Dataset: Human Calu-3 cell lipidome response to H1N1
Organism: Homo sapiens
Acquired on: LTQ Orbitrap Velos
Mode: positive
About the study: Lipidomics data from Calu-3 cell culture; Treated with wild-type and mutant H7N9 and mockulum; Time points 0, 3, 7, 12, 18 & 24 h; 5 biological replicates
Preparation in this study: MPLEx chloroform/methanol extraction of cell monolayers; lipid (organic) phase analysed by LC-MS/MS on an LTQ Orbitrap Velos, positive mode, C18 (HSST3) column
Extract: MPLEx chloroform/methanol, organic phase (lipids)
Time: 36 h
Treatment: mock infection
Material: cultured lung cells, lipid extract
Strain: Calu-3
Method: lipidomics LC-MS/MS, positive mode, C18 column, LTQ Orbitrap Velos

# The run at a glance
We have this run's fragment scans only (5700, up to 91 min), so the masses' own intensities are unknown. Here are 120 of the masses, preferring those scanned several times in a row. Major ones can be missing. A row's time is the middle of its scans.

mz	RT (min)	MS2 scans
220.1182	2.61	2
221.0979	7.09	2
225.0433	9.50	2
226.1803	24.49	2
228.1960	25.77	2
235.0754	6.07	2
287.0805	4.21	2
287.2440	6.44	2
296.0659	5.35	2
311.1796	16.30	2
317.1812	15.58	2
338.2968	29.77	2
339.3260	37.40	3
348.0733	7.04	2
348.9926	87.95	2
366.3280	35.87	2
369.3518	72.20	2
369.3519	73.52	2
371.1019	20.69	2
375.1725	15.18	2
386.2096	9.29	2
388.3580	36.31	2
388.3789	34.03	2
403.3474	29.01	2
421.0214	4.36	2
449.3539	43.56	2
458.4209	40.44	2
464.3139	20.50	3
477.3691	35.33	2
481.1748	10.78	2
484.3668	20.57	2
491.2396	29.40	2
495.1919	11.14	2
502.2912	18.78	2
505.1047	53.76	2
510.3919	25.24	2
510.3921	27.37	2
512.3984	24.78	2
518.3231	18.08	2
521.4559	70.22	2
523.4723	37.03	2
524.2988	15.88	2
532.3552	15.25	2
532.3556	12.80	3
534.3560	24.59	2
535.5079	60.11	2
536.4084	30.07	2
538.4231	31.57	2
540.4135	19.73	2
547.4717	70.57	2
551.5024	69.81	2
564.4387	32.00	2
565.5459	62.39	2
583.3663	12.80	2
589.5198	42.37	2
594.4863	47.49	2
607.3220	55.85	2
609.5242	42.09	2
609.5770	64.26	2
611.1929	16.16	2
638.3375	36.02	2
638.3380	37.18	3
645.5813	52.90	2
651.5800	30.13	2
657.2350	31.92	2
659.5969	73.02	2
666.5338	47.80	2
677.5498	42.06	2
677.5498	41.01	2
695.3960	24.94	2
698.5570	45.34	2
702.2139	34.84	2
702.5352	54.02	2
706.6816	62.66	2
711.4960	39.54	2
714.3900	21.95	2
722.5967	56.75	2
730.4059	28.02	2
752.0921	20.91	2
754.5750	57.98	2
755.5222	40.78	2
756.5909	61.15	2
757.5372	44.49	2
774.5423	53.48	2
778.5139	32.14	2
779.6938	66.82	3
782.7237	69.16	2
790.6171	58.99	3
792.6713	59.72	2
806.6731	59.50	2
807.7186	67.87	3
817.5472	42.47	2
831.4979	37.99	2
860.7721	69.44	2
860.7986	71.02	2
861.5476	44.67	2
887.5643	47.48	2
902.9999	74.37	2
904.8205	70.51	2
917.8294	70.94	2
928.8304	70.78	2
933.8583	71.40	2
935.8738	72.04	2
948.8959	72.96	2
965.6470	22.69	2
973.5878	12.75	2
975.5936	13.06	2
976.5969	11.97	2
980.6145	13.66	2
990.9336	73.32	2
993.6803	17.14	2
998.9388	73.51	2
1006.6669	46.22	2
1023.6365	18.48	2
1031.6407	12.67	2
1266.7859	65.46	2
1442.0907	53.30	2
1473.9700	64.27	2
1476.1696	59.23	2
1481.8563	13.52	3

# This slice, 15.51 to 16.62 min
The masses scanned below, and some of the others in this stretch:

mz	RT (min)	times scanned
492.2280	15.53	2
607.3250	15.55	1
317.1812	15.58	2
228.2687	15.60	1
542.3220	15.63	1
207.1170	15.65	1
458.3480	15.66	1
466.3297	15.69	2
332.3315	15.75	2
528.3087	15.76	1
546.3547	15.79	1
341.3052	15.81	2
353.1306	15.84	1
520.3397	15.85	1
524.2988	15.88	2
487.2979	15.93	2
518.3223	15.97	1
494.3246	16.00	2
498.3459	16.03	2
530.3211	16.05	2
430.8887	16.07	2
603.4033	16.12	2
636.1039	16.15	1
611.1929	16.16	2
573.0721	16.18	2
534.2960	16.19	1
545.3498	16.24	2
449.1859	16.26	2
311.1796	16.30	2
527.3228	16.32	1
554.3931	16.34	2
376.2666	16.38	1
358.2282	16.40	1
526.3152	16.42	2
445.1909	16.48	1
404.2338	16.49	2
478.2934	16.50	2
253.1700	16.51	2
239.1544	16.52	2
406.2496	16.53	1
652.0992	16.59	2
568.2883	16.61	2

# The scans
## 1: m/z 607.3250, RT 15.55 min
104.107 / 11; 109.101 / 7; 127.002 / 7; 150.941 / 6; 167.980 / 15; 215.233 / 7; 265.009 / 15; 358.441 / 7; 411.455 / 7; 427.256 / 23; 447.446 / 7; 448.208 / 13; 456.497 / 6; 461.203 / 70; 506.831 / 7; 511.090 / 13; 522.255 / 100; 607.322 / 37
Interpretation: Fragments with one fitting formula: 109.101 C8H13+, 104.107 C5H14NO+.

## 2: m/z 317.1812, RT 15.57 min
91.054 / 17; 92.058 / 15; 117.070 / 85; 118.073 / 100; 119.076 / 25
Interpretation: Fragments with one fitting formula: 117.070 C9H9+, 91.054 C7H7+. Often a marker: 91.054 (benzyl or tropylium); isomers are possible.

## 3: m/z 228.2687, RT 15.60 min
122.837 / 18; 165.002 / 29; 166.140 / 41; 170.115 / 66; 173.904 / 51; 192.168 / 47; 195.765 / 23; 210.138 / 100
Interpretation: Ion formula probably C15H34N+.

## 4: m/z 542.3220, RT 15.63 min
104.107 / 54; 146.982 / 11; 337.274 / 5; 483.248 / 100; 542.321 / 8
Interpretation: Ion C26H50NNaO7P+, likely [M+Na]+ of C26H50NO7P; structure open.
Peak formulas, by exact mass: m/z 104.107 C5H14NO+; m/z 146.982 C2H5NaO4P+; m/z 337.274 C21H37O3+; m/z 483.248 C23H41NaO7P+ loss of C3H9N; m/z 542.321 C26H50NNaO7P+ (precursor)

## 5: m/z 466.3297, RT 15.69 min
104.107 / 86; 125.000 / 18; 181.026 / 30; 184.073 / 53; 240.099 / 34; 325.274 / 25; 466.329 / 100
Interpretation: Ion C23H49NO6P+, likely [M+H]+ of C23H48NO6P; structure open.
Peak formulas, by exact mass: m/z 104.107 C5H14NO+; m/z 125.000 C2H6O4P+; m/z 181.026 C5H10O5P+; m/z 184.073 C5H15NO4P+; m/z 240.099 C8H19NO5P+; m/z 325.274 C20H37O3+; m/z 466.329 C23H49NO6P+ (precursor)

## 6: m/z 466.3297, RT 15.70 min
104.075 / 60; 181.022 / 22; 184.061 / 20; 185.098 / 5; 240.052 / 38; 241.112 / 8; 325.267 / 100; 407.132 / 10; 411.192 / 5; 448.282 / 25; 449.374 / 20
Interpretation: Ion formula probably C23H49NO6P+.

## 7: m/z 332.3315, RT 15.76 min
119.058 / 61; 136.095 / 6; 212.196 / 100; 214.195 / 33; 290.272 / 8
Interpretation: Composition C23H42N+; not identified further. A better scan would help confirm this.

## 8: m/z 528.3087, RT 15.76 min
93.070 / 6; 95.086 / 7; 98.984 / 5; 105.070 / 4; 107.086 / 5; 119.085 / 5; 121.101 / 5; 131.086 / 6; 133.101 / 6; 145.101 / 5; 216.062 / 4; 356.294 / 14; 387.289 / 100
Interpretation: Fragments are those of a lysophosphatidylethanolamine. Mass fits LPE 22:5, C27H46NO7P, as [M+H]+. The chain is known only by its carbons and double bonds.
Peak formulas, by exact mass: m/z 93.070 C7H9+; m/z 95.086 C7H11+; m/z 98.984 H4O4P+; m/z 105.070 C8H9+; m/z 107.086 C8H11+; m/z 119.085 C9H11+; m/z 121.101 C9H13+; m/z 131.086 C10H11+; m/z 133.101 C10H13+; m/z 145.101 C11H13+; m/z 216.062 C5H15NO6P+; m/z 356.294 C24H38NO+; m/z 387.289 C25H39O3+

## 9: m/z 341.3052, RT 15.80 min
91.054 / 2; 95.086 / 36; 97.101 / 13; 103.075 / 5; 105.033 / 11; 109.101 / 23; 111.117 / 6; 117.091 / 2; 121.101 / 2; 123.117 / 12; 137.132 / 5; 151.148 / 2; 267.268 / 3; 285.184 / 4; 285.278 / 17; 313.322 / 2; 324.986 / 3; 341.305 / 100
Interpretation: Probably MG 18:0, C21H42O4, as [M+H-H2O]+.
Peak formulas, by exact mass: m/z 91.054 C7H7+; m/z 95.086 C7H11+; m/z 97.101 C7H13+; m/z 103.075 C5H11O2+; m/z 109.101 C8H13+; m/z 111.117 C8H15+; m/z 117.091 C6H13O2+; m/z 121.101 C9H13+; m/z 123.117 C9H15+; m/z 137.132 C10H17+; m/z 151.148 C11H19+; m/z 267.268 C18H35O+ loss of C3H6O2; m/z 285.278 C18H37O2+ loss of C3H4O; m/z 341.305 C21H41O3+ (precursor)

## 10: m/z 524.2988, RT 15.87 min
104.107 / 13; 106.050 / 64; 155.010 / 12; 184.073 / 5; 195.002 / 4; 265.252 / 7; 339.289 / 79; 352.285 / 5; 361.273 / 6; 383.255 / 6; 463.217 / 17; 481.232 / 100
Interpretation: Composition C24H47NO9P+; not identified further. Likely class: Glycerophospholipids.
Peak formulas, by exact mass: m/z 104.107 C5H14NO+; m/z 106.050 C3H8NO3+; m/z 155.010 C3H8O5P+; m/z 184.073 C5H15NO4P+; m/z 265.252 C18H33O+; m/z 339.289 C21H39O3+; m/z 352.285 C21H38NO3+; m/z 361.273 C23H37O3+; m/z 383.255 C18H40O6P+

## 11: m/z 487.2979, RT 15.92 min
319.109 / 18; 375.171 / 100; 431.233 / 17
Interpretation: Ion C29H44O4P+, likely [M+H]+ of C29H43O4P; structure open.
Peak formulas, by exact mass: m/z 319.109 C17H20O4P+; m/z 375.171 C21H28O4P+; m/z 431.233 C25H36O4P+ loss of C4H8
Chance of each structure for C29H43O4P [M+H]+: CC(C)(C)c1cc2c(c(C(C)(C)C)c1)OP(=O)(O)Oc1c(cc(C(C)(C)C)cc1C(C)(C)C)C2 (0.47); CC(C)(C)c1ccc2c(C(C)(C)C)c1Cc1c(C(C)(C)C)ccc(c1C(C)(C)C)OP(=O)(O)O2 (0.04); COP1(=O)Oc2c(cc(C(C)(C)C)cc2C(C)(C)C)-c2cc(C(C)(C)C)cc(C(C)(C)C)c2O1 (0.04); CC(C)(C)c1cc2c(c(C(C)(C)C)c1)Cc1c(cc(C(C)(C)C)cc1C(C)(C)C)OP(=O)(O)O2 (0.04); something else (0.41)

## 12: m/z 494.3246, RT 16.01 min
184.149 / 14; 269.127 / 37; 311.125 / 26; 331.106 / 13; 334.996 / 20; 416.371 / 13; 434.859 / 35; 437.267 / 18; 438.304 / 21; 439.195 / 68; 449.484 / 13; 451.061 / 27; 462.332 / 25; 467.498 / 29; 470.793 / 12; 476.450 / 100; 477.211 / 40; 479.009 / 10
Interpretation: Ion formula probably C24H49NO7P+.

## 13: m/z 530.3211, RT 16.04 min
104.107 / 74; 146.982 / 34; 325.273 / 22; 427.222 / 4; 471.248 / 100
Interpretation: A weak lead: LPC 17:1, C25H50NO7P, [M+Na]+.
Peak formulas, by exact mass: m/z 104.107 C5H14NO+; m/z 146.982 C2H5NaO4P+; m/z 325.273 C20H37O3+; m/z 427.222 C20H37NaO6P+; m/z 471.248 C22H41NaO7P+ loss of C3H9N

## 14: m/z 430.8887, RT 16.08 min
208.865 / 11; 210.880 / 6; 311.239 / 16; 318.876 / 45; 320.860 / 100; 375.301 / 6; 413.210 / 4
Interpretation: Likely inorganic or metal-containing ion.

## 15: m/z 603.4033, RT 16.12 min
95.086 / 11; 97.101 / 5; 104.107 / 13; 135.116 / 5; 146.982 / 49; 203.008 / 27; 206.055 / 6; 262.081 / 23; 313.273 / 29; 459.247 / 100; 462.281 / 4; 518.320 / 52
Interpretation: Fragments with one fitting formula: 135.116 C10H15+, 104.107 C5H14NO+, 95.086 C7H11+.

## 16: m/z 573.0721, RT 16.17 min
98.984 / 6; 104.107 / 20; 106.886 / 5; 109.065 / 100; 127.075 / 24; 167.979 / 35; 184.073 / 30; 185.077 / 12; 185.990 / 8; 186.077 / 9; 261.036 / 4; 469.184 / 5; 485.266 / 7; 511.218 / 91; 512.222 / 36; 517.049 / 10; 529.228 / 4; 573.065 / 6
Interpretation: Fragments with one fitting formula: 109.065 C7H9O+, 104.107 C5H14NO+. Often a marker: 104.107 (choline); isomers are possible.

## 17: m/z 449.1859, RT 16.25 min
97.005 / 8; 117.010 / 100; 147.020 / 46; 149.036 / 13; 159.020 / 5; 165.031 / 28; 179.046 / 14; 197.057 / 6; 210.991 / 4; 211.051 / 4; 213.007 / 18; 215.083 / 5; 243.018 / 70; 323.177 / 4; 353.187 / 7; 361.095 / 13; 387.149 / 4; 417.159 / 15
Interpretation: Ion formula probably C20H35O7P2+.
Peak formulas, by exact mass: m/z 97.005 CH6O3P+; m/z 147.020 C5H8O3P+; m/z 149.036 C5H10O3P+; m/z 159.020 C6H8O3P+; m/z 165.031 C5H10O4P+; m/z 179.046 C6H12O4P+; m/z 210.991 C5H9O5P2+; m/z 211.051 C10H12O3P+; m/z 213.007 C5H11O5P2+; m/z 215.083 C10H16O3P+; m/z 243.018 C6H13O6P2+; m/z 323.177 C18H28O3P+; m/z 353.187 C19H30O4P+ loss of CH5O3P; m/z 361.095 C15H23O6P2+ loss of C5H12O; m/z 387.149 C18H29O5P2+ loss of C2H6O2; m/z 417.159 C19H31O6P2+ loss of CH4O

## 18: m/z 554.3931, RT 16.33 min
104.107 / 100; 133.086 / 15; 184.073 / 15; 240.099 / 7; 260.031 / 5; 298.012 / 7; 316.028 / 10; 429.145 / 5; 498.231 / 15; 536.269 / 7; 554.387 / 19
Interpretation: Fragments with one fitting formula: 133.086 C6H13O3+, 104.107 C5H14NO+. Often a marker: 133.086 (polyethylene glycol unit), 104.107 (choline); isomers are possible.

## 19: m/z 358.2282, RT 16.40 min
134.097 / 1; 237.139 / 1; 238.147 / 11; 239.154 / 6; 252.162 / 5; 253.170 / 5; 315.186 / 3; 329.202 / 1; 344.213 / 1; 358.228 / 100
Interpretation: Composition C24H28N3+; not identified further.
Peak formulas, by exact mass: m/z 134.097 C9H12N+; m/z 237.139 C16H17N2+; m/z 238.147 C16H18N2+•; m/z 239.154 C16H19N2+; m/z 252.162 C17H20N2+•; m/z 253.170 C17H21N2+; m/z 315.186 C22H23N2+ loss of C2H5N; m/z 329.202 C23H25N2+ loss of CH3N; m/z 344.213 C23H26N3+ loss of CH2; m/z 358.228 C24H28N3+ (precursor)

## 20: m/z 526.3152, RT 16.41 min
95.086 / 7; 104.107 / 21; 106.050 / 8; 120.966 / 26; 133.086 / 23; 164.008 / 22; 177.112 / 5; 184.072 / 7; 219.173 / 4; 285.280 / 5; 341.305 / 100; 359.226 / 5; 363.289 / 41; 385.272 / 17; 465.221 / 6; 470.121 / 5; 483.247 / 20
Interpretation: A weak lead: LPS 18:0, C24H48NO9P, [M+H]+.
Peak formulas, by exact mass: m/z 95.086 C7H11+; m/z 104.107 C5H14NO+; m/z 106.050 C3H8NO3+; m/z 133.086 C6H13O3+; m/z 177.112 C8H17O4+; m/z 184.072 C5H15NO4P+; m/z 219.173 C15H23O+; m/z 285.280 C18H37O2+; m/z 341.305 C21H41O3+; m/z 363.289 C23H39O3+; m/z 385.272 C18H42O6P+

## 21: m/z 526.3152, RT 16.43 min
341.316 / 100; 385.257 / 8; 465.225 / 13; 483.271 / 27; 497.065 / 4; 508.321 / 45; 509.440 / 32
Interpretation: Composition C24H49NO9P+; not identified further. A better scan would help confirm this.

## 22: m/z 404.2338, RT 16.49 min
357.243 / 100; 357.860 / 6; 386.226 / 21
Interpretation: Formula candidates: C22H31FN3O3+, score 0.20.

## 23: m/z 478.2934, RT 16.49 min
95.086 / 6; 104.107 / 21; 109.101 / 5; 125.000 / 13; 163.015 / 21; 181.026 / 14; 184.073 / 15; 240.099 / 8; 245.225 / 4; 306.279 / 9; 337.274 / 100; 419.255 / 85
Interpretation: Composition C23H45NO7P+; not identified further.
Peak formulas, by exact mass: m/z 95.086 C7H11+; m/z 104.107 C5H14NO+; m/z 109.101 C8H13+; m/z 125.000 C2H6O4P+; m/z 163.015 C5H8O4P+; m/z 181.026 C5H10O5P+; m/z 184.073 C5H15NO4P+; m/z 240.099 C8H19NO5P+; m/z 245.225 C18H29+; m/z 306.279 C20H36NO+; m/z 337.274 C21H37O3+; m/z 419.255 C21H40O6P+ loss of C2H5NO

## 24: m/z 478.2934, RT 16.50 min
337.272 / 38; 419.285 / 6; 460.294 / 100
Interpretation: LPE 18:2, C23H44NO7P, [M+H]+; lysophosphatidylethanolamine by its class-specific fragments. Double-bond position and branching are not determined.
Peak formulas, by exact mass: m/z 337.272 C21H37O3+

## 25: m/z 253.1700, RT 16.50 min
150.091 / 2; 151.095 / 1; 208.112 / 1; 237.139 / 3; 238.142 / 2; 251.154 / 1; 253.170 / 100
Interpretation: Composition C17H21N2+; not identified further.

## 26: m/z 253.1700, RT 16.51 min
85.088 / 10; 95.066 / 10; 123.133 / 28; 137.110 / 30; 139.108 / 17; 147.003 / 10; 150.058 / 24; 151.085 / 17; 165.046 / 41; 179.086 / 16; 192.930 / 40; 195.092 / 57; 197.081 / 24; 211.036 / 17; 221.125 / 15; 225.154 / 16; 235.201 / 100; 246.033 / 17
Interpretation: Composition C17H21N2+; not identified further. A better scan would help confirm this.

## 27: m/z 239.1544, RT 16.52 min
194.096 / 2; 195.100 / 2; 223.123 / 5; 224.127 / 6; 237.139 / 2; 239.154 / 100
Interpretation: Composition C16H19N2+; not identified further.

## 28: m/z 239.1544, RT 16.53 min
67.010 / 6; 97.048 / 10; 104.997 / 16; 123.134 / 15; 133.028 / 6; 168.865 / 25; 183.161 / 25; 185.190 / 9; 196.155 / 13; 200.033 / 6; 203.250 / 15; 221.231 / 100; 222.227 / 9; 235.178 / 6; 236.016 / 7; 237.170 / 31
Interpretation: Composition C16H19N2+; not identified further. A better scan would help confirm this. Some main peaks are unassigned, so the spectrum may be mixed.

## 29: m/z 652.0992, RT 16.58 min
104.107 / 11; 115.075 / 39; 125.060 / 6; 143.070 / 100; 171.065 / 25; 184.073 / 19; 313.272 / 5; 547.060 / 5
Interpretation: Fragments with one fitting formula: 125.060 C7H9O2+, 115.075 C6H11O2+, 104.107 C5H14NO+.

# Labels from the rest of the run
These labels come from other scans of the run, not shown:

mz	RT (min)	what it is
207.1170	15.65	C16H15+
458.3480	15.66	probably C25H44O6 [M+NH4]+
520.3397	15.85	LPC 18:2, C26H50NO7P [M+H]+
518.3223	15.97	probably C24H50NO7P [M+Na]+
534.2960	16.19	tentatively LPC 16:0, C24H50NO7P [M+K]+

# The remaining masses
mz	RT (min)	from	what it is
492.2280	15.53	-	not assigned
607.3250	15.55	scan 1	not assigned
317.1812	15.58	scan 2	not assigned
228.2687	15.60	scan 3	tentatively C15H34N+
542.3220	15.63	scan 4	probably C26H50NO7P [M+Na]+
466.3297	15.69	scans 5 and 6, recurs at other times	probably C23H48NO6P [M+H]+ (perhaps background, or a peak's tail)
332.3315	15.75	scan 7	probably C23H42N+
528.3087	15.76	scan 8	LPE 22:5, C27H46NO7P [M+H]+
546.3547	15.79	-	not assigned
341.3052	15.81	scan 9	likely MG 18:0, C21H42O4 [M+H-H2O]+
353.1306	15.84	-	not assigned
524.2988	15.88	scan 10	C24H47NO9P+
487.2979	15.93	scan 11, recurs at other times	probably C29H43O4P [M+H]+ (perhaps background, or a peak's tail)
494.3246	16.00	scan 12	tentatively C24H49NO7P+
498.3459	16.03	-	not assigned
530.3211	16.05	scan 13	tentatively LPC 17:1, C25H50NO7P [M+Na]+, often an added standard
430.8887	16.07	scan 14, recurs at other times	probably an inorganic or metal-containing ion (perhaps background, or a peak's tail)
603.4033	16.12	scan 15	not assigned
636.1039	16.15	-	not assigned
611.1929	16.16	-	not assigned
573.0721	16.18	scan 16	not assigned
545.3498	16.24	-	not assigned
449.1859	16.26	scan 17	tentatively C20H35O7P2+
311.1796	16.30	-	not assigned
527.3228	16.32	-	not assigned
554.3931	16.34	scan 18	not assigned
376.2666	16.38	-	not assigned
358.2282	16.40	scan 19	C24H28N3+
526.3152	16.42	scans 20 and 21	tentatively LPS 18:0, C24H48NO9P [M+H]+
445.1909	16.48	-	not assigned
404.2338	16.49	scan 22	not assigned
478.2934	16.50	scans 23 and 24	LPE 18:2, C23H44NO7P [M+H]+
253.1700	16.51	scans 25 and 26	probably C17H21N2+
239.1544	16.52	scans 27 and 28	probably C16H19N2+
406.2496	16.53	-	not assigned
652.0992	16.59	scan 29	not assigned
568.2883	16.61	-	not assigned